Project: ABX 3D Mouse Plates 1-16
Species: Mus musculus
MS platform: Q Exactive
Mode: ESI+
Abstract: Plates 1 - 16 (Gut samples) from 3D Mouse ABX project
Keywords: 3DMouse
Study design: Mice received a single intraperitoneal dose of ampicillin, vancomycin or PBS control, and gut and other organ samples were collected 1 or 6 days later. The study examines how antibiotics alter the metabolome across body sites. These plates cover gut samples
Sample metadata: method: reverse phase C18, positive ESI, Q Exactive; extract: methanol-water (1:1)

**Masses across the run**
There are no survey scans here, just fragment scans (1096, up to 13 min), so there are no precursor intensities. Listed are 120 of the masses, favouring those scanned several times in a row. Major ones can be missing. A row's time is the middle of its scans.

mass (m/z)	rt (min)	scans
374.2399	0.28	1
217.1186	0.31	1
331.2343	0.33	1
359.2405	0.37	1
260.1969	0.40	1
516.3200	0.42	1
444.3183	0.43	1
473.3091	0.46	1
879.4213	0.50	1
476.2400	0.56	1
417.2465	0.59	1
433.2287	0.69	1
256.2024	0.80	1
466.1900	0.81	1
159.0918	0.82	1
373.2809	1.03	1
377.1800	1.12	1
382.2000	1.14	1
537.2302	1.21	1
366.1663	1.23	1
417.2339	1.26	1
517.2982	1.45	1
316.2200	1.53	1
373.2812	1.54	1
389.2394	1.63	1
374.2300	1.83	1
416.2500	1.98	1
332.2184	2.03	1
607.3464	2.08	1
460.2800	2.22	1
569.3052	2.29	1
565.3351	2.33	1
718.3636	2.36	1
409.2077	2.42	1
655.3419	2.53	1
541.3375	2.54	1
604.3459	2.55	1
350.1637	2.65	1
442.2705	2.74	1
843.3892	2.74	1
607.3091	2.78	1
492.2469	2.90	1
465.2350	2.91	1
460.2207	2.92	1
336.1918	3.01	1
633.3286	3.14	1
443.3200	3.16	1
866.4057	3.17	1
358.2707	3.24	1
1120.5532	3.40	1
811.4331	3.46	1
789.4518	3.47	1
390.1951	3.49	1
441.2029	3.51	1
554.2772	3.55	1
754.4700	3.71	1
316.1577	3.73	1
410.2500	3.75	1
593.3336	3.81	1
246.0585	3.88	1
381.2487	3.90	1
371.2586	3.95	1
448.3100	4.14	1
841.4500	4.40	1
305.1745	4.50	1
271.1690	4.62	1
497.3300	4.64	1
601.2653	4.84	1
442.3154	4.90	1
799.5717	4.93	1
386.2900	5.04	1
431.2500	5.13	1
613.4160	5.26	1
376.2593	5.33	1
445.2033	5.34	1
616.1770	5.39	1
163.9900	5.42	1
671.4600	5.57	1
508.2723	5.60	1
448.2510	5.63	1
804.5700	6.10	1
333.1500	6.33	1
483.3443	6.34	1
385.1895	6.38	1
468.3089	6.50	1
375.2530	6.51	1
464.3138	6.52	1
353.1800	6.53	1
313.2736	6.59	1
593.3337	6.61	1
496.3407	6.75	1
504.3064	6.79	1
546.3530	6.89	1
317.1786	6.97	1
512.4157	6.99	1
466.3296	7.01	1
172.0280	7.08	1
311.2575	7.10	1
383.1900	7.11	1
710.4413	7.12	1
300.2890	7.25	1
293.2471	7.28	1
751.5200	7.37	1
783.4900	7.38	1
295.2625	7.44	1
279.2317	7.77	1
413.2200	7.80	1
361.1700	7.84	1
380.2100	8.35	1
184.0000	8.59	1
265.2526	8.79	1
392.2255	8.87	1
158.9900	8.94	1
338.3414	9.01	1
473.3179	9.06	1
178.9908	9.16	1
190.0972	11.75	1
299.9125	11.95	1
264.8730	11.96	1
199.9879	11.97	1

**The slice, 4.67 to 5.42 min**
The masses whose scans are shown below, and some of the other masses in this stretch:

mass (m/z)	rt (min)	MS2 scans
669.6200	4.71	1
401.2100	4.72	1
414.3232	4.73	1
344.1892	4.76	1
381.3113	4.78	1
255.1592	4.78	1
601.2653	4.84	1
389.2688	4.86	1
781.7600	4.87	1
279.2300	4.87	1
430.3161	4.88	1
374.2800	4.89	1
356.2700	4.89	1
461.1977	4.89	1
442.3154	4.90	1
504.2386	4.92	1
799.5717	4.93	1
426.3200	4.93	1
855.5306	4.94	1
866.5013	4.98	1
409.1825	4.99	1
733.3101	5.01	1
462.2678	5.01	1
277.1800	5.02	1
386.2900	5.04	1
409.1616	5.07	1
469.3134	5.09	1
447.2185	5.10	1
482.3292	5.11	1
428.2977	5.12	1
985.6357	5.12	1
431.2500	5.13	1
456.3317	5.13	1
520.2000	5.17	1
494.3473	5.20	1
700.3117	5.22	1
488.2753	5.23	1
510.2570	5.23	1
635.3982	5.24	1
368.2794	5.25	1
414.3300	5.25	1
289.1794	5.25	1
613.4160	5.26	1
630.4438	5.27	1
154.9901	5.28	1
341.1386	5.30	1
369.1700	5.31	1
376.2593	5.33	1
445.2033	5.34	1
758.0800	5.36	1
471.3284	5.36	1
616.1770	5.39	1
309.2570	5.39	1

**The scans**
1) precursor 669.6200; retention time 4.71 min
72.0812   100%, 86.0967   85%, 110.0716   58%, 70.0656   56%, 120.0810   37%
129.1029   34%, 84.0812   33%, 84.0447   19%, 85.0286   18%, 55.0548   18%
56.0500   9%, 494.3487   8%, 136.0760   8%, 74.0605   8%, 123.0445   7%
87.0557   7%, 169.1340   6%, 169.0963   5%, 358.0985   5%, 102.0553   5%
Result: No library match. Formula: undetermined. Small ions: 169.1340 C9H17N2O+, 136.0760 C8H10NO+, 129.1029 C6H13N2O+, 123.0445 C7H7O2+, 120.0810 C8H10N+, 110.0716 C5H8N3+, 87.0557 C3H7N2O+, 86.0967 C5H12N+, 85.0286 C4H5O2+, 84.0812 C5H10N+, 84.0447 C4H6NO+, 74.0605 C3H8NO+, 72.0812 C4H10N+, 70.0656 C4H8N+, 56.0500 C3H6N+, 55.0548 C4H7+.

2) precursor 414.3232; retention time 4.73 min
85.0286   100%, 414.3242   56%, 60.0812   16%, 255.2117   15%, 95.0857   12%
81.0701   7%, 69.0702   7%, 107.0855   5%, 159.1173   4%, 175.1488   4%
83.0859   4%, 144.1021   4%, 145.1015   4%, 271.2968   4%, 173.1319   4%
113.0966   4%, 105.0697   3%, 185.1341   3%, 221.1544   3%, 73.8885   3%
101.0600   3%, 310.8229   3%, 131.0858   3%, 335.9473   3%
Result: acylcarnitine; CAR 16:1;O; C23H43NO5; [M+H]+.
Peak assignments: m/z 414.3242 precursor; m/z 175.1488 C13H19+; m/z 159.1173 C12H15+; m/z 145.1015 C11H13+; m/z 144.1021 C7H14NO2+; m/z 107.0855 C8H11+; m/z 95.0857 C7H11+; m/z 85.0286 C4H5O2+; m/z 83.0859 C6H11+; m/z 81.0701 C6H9+; m/z 69.0702 C5H9+; m/z 60.0812 C3H10N+

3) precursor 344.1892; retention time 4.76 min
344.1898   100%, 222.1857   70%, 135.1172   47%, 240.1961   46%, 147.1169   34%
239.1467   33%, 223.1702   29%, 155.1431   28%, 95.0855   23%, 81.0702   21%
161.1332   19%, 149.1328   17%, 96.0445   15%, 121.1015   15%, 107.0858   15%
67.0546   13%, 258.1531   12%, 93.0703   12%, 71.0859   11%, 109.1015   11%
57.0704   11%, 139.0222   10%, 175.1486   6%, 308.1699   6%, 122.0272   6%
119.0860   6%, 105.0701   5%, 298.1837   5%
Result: The ion is C17H30NO4S+. Confidence 0.91.
Peak assignments: m/z 344.1898 precursor; m/z 298.1837 C16H28NO2S+ (loss of CH2O2); m/z 258.1531 C13H24NO2S+ (loss of C4H6O2); m/z 240.1961 C14H26NO2+ (loss of C3H4O2S); m/z 239.1467 C14H23OS+ (loss of C3H7NO3); m/z 223.1702 C14H23O2+ (loss of C3H7NO2S); m/z 222.1857 C14H24NO+ (loss of C3H6O3S); m/z 175.1486 C13H19+ (loss of C4H11NO4S); m/z 161.1332 C12H17+ (loss of C5H13NO4S); m/z 155.1431 C10H19O+ (loss of C7H11NO3S); m/z 149.1328 C11H17+ (loss of C6H13NO4S); m/z 147.1169 C11H15+ (loss of C6H15NO4S); m/z 139.0222 C7H7OS+; m/z 135.1172 C10H15+; m/z 122.0272 C3H8NO2S+; m/z 121.1015 C9H13+; m/z 119.0860 C9H11+; m/z 109.1015 C8H13+; m/z 107.0858 C8H11+; m/z 105.0701 C8H9+; m/z 96.0445 C5H6NO+; m/z 95.0855 C7H11+; m/z 93.0703 C7H9+; m/z 81.0702 C6H9+; m/z 71.0859 C5H11+; m/z 67.0546 C5H7+; m/z 57.0704 C4H9+

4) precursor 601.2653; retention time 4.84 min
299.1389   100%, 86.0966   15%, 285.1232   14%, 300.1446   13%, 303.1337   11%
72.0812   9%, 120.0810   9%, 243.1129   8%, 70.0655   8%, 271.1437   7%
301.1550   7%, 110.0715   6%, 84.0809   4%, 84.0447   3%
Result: The ion is C33H37N4O7+. Confidence 0.95. Class: Tetrapyrroles and derivatives.
Peak assignments: m/z 303.1337 C16H19N2O4+; m/z 301.1550 C17H21N2O3+; m/z 299.1389 C17H19N2O3+; m/z 285.1232 C16H17N2O3+; m/z 271.1437 C16H19N2O2+; m/z 243.1129 C14H15N2O2+; m/z 120.0810 C8H10N+; m/z 110.0715 C5H8N3+; m/z 86.0966 C5H12N+; m/z 72.0812 C4H10N+; m/z 70.0655 C4H8N+

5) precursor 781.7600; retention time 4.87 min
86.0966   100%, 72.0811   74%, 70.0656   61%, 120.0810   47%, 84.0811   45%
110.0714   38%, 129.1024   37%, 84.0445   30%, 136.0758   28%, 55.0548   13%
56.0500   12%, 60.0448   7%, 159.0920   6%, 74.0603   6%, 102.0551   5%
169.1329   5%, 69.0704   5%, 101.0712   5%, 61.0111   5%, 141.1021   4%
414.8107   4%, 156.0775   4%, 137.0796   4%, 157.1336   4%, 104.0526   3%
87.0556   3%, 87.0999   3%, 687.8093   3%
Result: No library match. Formula: undetermined. Small ions: 159.0920 C10H11N2+, 136.0758 C8H10NO+, 129.1024 C6H13N2O+, 120.0810 C8H10N+, 110.0714 C5H8N3+, 102.0551 C4H8NO2+, 86.0966 C5H12N+, 84.0811 C5H10N+, 84.0445 C4H6NO+, 74.0603 C3H8NO+, 72.0811 C4H10N+, 70.0656 C4H8N+, 60.0448 C2H6NO+, 56.0500 C3H6N+, 55.0548 C4H7+.

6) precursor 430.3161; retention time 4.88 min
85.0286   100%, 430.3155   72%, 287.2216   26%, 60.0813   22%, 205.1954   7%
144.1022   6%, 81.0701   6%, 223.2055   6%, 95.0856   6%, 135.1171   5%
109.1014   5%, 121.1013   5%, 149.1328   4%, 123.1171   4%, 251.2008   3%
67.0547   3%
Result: CAR 16:1;O2, C23H43NO6, [M+H]+; acylcarnitine by its class-specific fragments.
Peak assignments: m/z 430.3155 precursor; m/z 287.2216 C16H31O4+ (loss of C7H13NO2); m/z 223.2055 C15H27O+; m/z 205.1954 C15H25+; m/z 149.1328 C11H17+; m/z 144.1022 C7H14NO2+; m/z 135.1171 C10H15+; m/z 121.1013 C9H13+; m/z 109.1014 C8H13+; m/z 95.0856 C7H11+; m/z 85.0286 C4H5O2+; m/z 81.0701 C6H9+; m/z 60.0813 C3H10N+

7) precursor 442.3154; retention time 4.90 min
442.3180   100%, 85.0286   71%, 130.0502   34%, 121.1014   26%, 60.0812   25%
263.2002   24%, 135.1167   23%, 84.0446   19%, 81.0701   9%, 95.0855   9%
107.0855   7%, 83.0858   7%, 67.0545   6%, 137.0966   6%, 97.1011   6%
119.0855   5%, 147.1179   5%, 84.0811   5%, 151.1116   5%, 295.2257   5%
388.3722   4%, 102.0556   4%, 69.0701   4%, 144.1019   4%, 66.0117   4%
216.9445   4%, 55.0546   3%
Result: [M+H]+ of CAR 17:2;O2, C24H43NO6 (rule-based lipid annotation).
Peak assignments: m/z 442.3180 precursor; m/z 263.2002 C17H27O2+ (loss of C7H17NO4); m/z 151.1116 C10H15O+; m/z 147.1179 C11H15+; m/z 144.1019 C7H14NO2+; m/z 137.0966 C9H13O+; m/z 135.1167 C10H15+; m/z 130.0502 C5H8NO3+; m/z 121.1014 C9H13+; m/z 119.0855 C9H11+; m/z 107.0855 C8H11+; m/z 102.0556 C4H8NO2+; m/z 97.1011 C7H13+; m/z 95.0855 C7H11+; m/z 85.0286 C4H5O2+; m/z 84.0811 C5H10N+; m/z 84.0446 C4H6NO+; m/z 83.0858 C6H11+; m/z 81.0701 C6H9+; m/z 69.0701 C5H9+; m/z 67.0545 C5H7+; m/z 60.0812 C3H10N+; m/z 55.0546 C4H7+

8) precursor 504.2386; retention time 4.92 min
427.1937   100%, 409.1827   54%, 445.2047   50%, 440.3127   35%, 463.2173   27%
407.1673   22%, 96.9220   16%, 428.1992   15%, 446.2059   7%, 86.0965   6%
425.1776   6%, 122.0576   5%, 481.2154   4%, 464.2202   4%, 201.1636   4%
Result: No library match. Formula candidates: C25H39NNaO6S+, score 0.20. Small ions: 86.0965 C5H12N+.

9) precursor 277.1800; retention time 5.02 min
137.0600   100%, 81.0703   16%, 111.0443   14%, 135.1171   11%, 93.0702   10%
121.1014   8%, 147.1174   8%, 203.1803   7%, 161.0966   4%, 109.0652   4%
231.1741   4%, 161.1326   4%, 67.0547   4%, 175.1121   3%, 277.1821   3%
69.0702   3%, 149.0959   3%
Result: The ion is C17H25O3+. Confidence 1.00.
Peak assignments: m/z 277.1821 precursor; m/z 203.1803 C15H23+ (loss of C2H2O3); m/z 161.0966 C11H13O+ (loss of C6H12O2); m/z 147.1174 C11H15+ (loss of C6H10O3); m/z 137.0600 C8H9O2+ (loss of C9H16O); m/z 135.1171 C10H15+ (loss of C7H10O3); m/z 121.1014 C9H13+ (loss of C8H12O3); m/z 111.0443 C6H7O2+ (loss of C11H18O); m/z 93.0702 C7H9+ (loss of C10H16O3); m/z 81.0703 C6H9+ (loss of C11H16O3)

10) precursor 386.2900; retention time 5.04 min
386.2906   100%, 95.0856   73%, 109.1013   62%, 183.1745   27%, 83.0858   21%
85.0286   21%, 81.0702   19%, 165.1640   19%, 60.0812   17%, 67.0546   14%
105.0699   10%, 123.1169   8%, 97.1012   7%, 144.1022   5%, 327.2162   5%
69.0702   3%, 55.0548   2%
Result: The ion is C21H40NO5+. Confidence 1.00.
Peak assignments: m/z 386.2906 precursor; m/z 327.2162 C18H31O5+ (loss of C3H9N); m/z 183.1745 C12H23O+; m/z 165.1640 C12H21+; m/z 144.1022 C7H14NO2+; m/z 123.1169 C9H15+; m/z 109.1013 C8H13+; m/z 105.0699 C8H9+; m/z 97.1012 C7H13+; m/z 95.0856 C7H11+; m/z 85.0286 C4H5O2+; m/z 83.0858 C6H11+; m/z 81.0702 C6H9+; m/z 67.0546 C5H7+; m/z 60.0812 C3H10N+

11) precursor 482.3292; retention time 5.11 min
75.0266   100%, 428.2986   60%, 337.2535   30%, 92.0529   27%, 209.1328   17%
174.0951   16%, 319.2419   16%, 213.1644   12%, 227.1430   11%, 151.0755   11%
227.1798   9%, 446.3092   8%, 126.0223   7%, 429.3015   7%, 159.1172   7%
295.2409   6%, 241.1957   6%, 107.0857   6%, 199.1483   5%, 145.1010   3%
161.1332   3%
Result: Level 3: related to the [M+H]+ ion of Met-CA, CSCCC(NC(=O)CCC(C)C1CCC2C3C(O)CC4CC(O)CCC4(C)C3CC(O)C12C)C(=O)O, with -C2H2O2 (-58.0055 Da). (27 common, 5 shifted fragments) That gives C27H47NO4S ([M+H]+). Treat the relationship as a lead only.
Peak assignments: m/z 446.3092 C27H44NO2S+ (loss of 2 H2O); m/z 428.2986 C27H42NOS+ (loss of 3 H2O); m/z 337.2535 C24H33O+; m/z 319.2419 C24H31+; m/z 241.1957 C18H25+; m/z 227.1798 C17H23+; m/z 227.1430 C16H19O+; m/z 213.1644 C16H21+; m/z 209.1328 C16H17+; m/z 199.1483 C15H19+; m/z 174.0951 C8H16NOS+; m/z 161.1332 C12H17+; m/z 159.1172 C12H15+; m/z 145.1010 C11H13+; m/z 107.0857 C8H11+; m/z 92.0529 C3H10NS+; m/z 75.0266 C3H7S+

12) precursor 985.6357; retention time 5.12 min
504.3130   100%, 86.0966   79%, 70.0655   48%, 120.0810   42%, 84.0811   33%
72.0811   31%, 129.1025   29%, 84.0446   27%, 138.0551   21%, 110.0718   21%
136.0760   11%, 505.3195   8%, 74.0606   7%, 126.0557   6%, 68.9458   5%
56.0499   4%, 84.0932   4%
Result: Appears at about the same time as scan 11, and together they fit one molecule, C27H47NO4S, as [M+H]+ there and [2M+Na]+ here. The ion is then C54H94N2NaO8S2+.
Peak assignments: m/z 138.0551 C7H8NO2+; m/z 136.0760 C8H10NO+; m/z 129.1025 C6H13N2O+; m/z 126.0557 C6H8NO2+; m/z 120.0810 C8H10N+; m/z 86.0966 C5H12N+; m/z 84.0811 C5H10N+; m/z 84.0446 C4H6NO+; m/z 74.0606 C3H8NO+; m/z 72.0811 C4H10N+; m/z 70.0655 C4H8N+; m/z 56.0499 C3H6N+

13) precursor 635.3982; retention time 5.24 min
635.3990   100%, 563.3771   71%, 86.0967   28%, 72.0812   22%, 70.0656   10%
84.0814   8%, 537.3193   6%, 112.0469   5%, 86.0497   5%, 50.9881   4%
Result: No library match. Formula: undetermined. Small ions: 86.0967 C5H12N+, 84.0814 C5H10N+, 72.0812 C4H10N+, 70.0656 C4H8N+.

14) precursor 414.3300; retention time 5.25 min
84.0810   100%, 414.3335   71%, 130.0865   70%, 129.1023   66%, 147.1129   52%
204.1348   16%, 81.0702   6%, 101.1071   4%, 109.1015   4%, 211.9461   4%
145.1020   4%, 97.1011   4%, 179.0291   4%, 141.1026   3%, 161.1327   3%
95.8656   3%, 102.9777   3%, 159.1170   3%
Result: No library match. Formula: undetermined. Small ions: 147.1129 C6H15N2O2+, 130.0865 C6H12NO2+, 129.1023 C6H13N2O+, 84.0810 C5H10N+, 81.0702 C6H9+.

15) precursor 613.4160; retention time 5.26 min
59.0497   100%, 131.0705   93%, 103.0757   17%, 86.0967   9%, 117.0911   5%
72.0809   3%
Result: The ion is C30H61O12+. This ion alone may not settle the call. Confidence 0.97.
Peak assignments: m/z 131.0705 C6H11O3+; m/z 117.0911 C6H13O2+; m/z 103.0757 C5H11O2+; m/z 59.0497 C3H7O+

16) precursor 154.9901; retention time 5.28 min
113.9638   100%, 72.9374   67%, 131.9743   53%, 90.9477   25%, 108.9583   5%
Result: Reads as inorganic or metal-containing ion. Confidence 0.80.

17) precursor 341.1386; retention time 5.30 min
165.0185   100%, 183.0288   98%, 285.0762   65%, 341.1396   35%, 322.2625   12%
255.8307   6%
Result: [M+H]+ of C20H20O5; best candidate, uncertain: 8-Prenylnaringenin, CC(C)=CCc1c(O)cc(O)c2c1OC(c1ccc(O)cc1)CC2=O. Confidence 0.50.
Ranked candidates for C20H20O5 [M+H]+: 8-Prenylnaringenin, CC(C)=CCc1c(O)cc(O)c2c1OC(c1ccc(O)cc1)CC2=O 50%; 6-Prenylnaringenin, CC(C)=CCc1c(O)cc2c(c1O)C(=O)CC(c1ccc(O)cc1)O2 21%; other 29%
Peak assignments: m/z 341.1396 precursor; m/z 285.0762 C16H13O5+ (loss of C4H8); m/z 183.0288 C8H7O5+ (loss of C12H14); m/z 165.0185 C8H5O4+ (loss of C12H16O)

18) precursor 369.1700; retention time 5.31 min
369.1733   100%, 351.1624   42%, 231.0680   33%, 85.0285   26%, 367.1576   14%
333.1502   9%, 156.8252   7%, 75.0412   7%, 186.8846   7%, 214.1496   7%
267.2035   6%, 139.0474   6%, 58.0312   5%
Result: Ion formula probably C20H22FN4O2+. Confidence 0.63.
Peak assignments: m/z 369.1733 precursor; m/z 351.1624 C20H20FN4O+ (loss of H2O); m/z 333.1502 C20H18FN4+ (loss of 2 H2O); m/z 231.0680 C11H8FN4O+ (loss of C9H14O); m/z 85.0285 C4H5O2+

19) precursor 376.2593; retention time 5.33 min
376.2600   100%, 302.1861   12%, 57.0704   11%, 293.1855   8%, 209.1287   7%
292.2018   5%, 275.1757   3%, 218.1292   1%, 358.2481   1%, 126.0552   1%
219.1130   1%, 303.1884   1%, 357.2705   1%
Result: [M+H]+ of C21H33N3O3, probably CC(C)(C)C(=O)Nc1cc(NC(=O)C(C)(C)C)cc(NC(=O)C(C)(C)C)c1. Confidence 0.76.
Ranked candidates for C21H33N3O3 [M+H]+: CC(C)(C)C(=O)Nc1cc(NC(=O)C(C)(C)C)cc(NC(=O)C(C)(C)C)c1 76%; other 24%
Peak assignments: m/z 376.2600 precursor; m/z 358.2481 C21H32N3O2+ (loss of H2O); m/z 302.1861 C17H24N3O2+ (loss of C4H10O); m/z 293.1855 C16H25N2O3+ (loss of C5H9N); m/z 292.2018 C16H26N3O2+ (loss of C5H8O); m/z 275.1757 C16H23N2O2+ (loss of C5H11NO); m/z 219.1130 C12H15N2O2+ (loss of C9H19NO); m/z 218.1292 C12H16N3O+ (loss of C9H18O2); m/z 209.1287 C11H17N2O2+ (loss of C10H17NO); m/z 126.0552 C6H8NO2+; m/z 57.0704 C4H9+

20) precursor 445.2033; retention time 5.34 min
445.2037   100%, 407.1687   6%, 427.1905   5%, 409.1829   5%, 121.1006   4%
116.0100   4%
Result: Ion formula probably C26H26FN4O2+.

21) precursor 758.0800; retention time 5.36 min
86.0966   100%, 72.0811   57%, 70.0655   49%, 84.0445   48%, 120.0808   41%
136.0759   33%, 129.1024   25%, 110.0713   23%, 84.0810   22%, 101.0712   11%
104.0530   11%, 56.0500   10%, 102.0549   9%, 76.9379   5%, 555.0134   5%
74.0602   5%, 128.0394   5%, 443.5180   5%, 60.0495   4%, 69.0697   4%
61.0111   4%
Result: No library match. Formula: undetermined. Small ions: 136.0759 C8H10NO+, 129.1024 C6H13N2O+, 120.0808 C8H10N+, 110.0713 C5H8N3+, 102.0549 C4H8NO2+, 101.0712 C4H9N2O+, 86.0966 C5H12N+, 84.0810 C5H10N+, 84.0445 C4H6NO+, 74.0602 C3H8NO+, 72.0811 C4H10N+, 70.0655 C4H8N+, 56.0500 C3H6N+.

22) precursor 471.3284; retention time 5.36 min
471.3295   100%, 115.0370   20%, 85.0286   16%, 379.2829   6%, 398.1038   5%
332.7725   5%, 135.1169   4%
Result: Likely formula C24H48O7 ([M+Na]+, ion C24H48NaO7+). A better scan would help confirm this. Confidence 0.82.
Peak assignments: m/z 471.3295 precursor; m/z 379.2829 C21H40NaO4+ (loss of C3H8O3); m/z 135.1169 C10H15+; m/z 115.0370 C3H8NaO3+; m/z 85.0286 C4H5O2+

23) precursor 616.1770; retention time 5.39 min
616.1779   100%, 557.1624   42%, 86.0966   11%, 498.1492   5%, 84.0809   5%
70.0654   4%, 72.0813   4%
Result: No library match. Formula: undetermined. Small ions: 86.0966 C5H12N+, 84.0809 C5H10N+, 72.0813 C4H10N+, 70.0654 C4H8N+.

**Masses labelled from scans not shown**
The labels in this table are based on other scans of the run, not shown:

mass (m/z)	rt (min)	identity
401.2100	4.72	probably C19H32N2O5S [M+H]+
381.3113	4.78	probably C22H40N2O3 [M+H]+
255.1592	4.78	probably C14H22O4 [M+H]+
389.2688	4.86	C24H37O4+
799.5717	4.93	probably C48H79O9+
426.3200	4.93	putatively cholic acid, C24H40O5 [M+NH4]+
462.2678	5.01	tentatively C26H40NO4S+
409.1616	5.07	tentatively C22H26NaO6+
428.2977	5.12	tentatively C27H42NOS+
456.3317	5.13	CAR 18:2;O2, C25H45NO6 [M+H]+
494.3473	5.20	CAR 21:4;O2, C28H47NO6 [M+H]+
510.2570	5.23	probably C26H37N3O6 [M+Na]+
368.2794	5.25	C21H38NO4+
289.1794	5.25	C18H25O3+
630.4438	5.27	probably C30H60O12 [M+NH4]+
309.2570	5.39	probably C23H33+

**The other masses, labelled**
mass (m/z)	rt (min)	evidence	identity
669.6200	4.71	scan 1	not assigned
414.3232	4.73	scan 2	CAR 16:1;O, C23H43NO5 [M+H]+
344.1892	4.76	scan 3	C17H30NO4S+
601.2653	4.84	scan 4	C33H37N4O7+
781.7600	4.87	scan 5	not assigned
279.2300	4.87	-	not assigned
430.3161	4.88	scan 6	CAR 16:1;O2, C23H43NO6 [M+H]+
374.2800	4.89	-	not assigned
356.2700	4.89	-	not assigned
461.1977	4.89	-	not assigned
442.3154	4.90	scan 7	CAR 17:2;O2, C24H43NO6 [M+H]+
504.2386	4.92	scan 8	not assigned
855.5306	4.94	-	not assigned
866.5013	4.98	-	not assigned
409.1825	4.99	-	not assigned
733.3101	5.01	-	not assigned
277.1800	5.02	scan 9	C17H25O3+
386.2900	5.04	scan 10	C21H40NO5+
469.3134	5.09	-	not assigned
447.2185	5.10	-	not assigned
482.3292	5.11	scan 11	probably C27H47NO4S [M+H]+
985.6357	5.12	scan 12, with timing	probably [2M+Na]+ of the molecule that gives 482.3292 (C27H47NO4S)
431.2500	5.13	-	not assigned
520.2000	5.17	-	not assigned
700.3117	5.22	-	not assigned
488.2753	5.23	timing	probably [M+H]+ of the molecule that gives 510.2570 (C26H37N3O6)
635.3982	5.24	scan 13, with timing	probably [M+Na]+ of the molecule that gives 630.4438 (C30H60O12)
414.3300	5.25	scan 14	not assigned
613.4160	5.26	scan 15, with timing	probably [M+H]+ of the molecule that gives 630.4438 (C30H60O12)
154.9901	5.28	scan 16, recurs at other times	probably an inorganic or metal-containing ion (perhaps background, or a peak's tail)
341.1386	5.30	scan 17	tentatively 8-Prenylnaringenin, C20H20O5 [M+H]+
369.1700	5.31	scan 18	tentatively C20H22FN4O2+
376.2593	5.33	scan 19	likely CC(C)(C)C(=O)Nc1cc(NC(=O)C(C)(C)C)cc(NC(=O)C(C)(C)C)c1, C21H33N3O3 [M+H]+, usually a lab contaminant
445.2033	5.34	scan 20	tentatively C26H26FN4O2+
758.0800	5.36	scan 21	not assigned
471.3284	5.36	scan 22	probably C24H48O7 [M+Na]+
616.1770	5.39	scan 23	not assigned

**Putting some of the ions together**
- At 5.11 min, 2 masses probably come from one molecule, C27H47NO4S: 482.3292 [M+H]+ and 985.6357 [2M+Na]+.
- At 5.23 min, 2 masses probably come from one molecule, C26H37N3O6: 510.2570 [M+Na]+ and 488.2753 [M+H]+.
- At 5.27 min, 3 masses probably come from one molecule, C30H60O12: 630.4438 [M+NH4]+, 613.4160 [M+H]+ and 635.3982 [M+Na]+.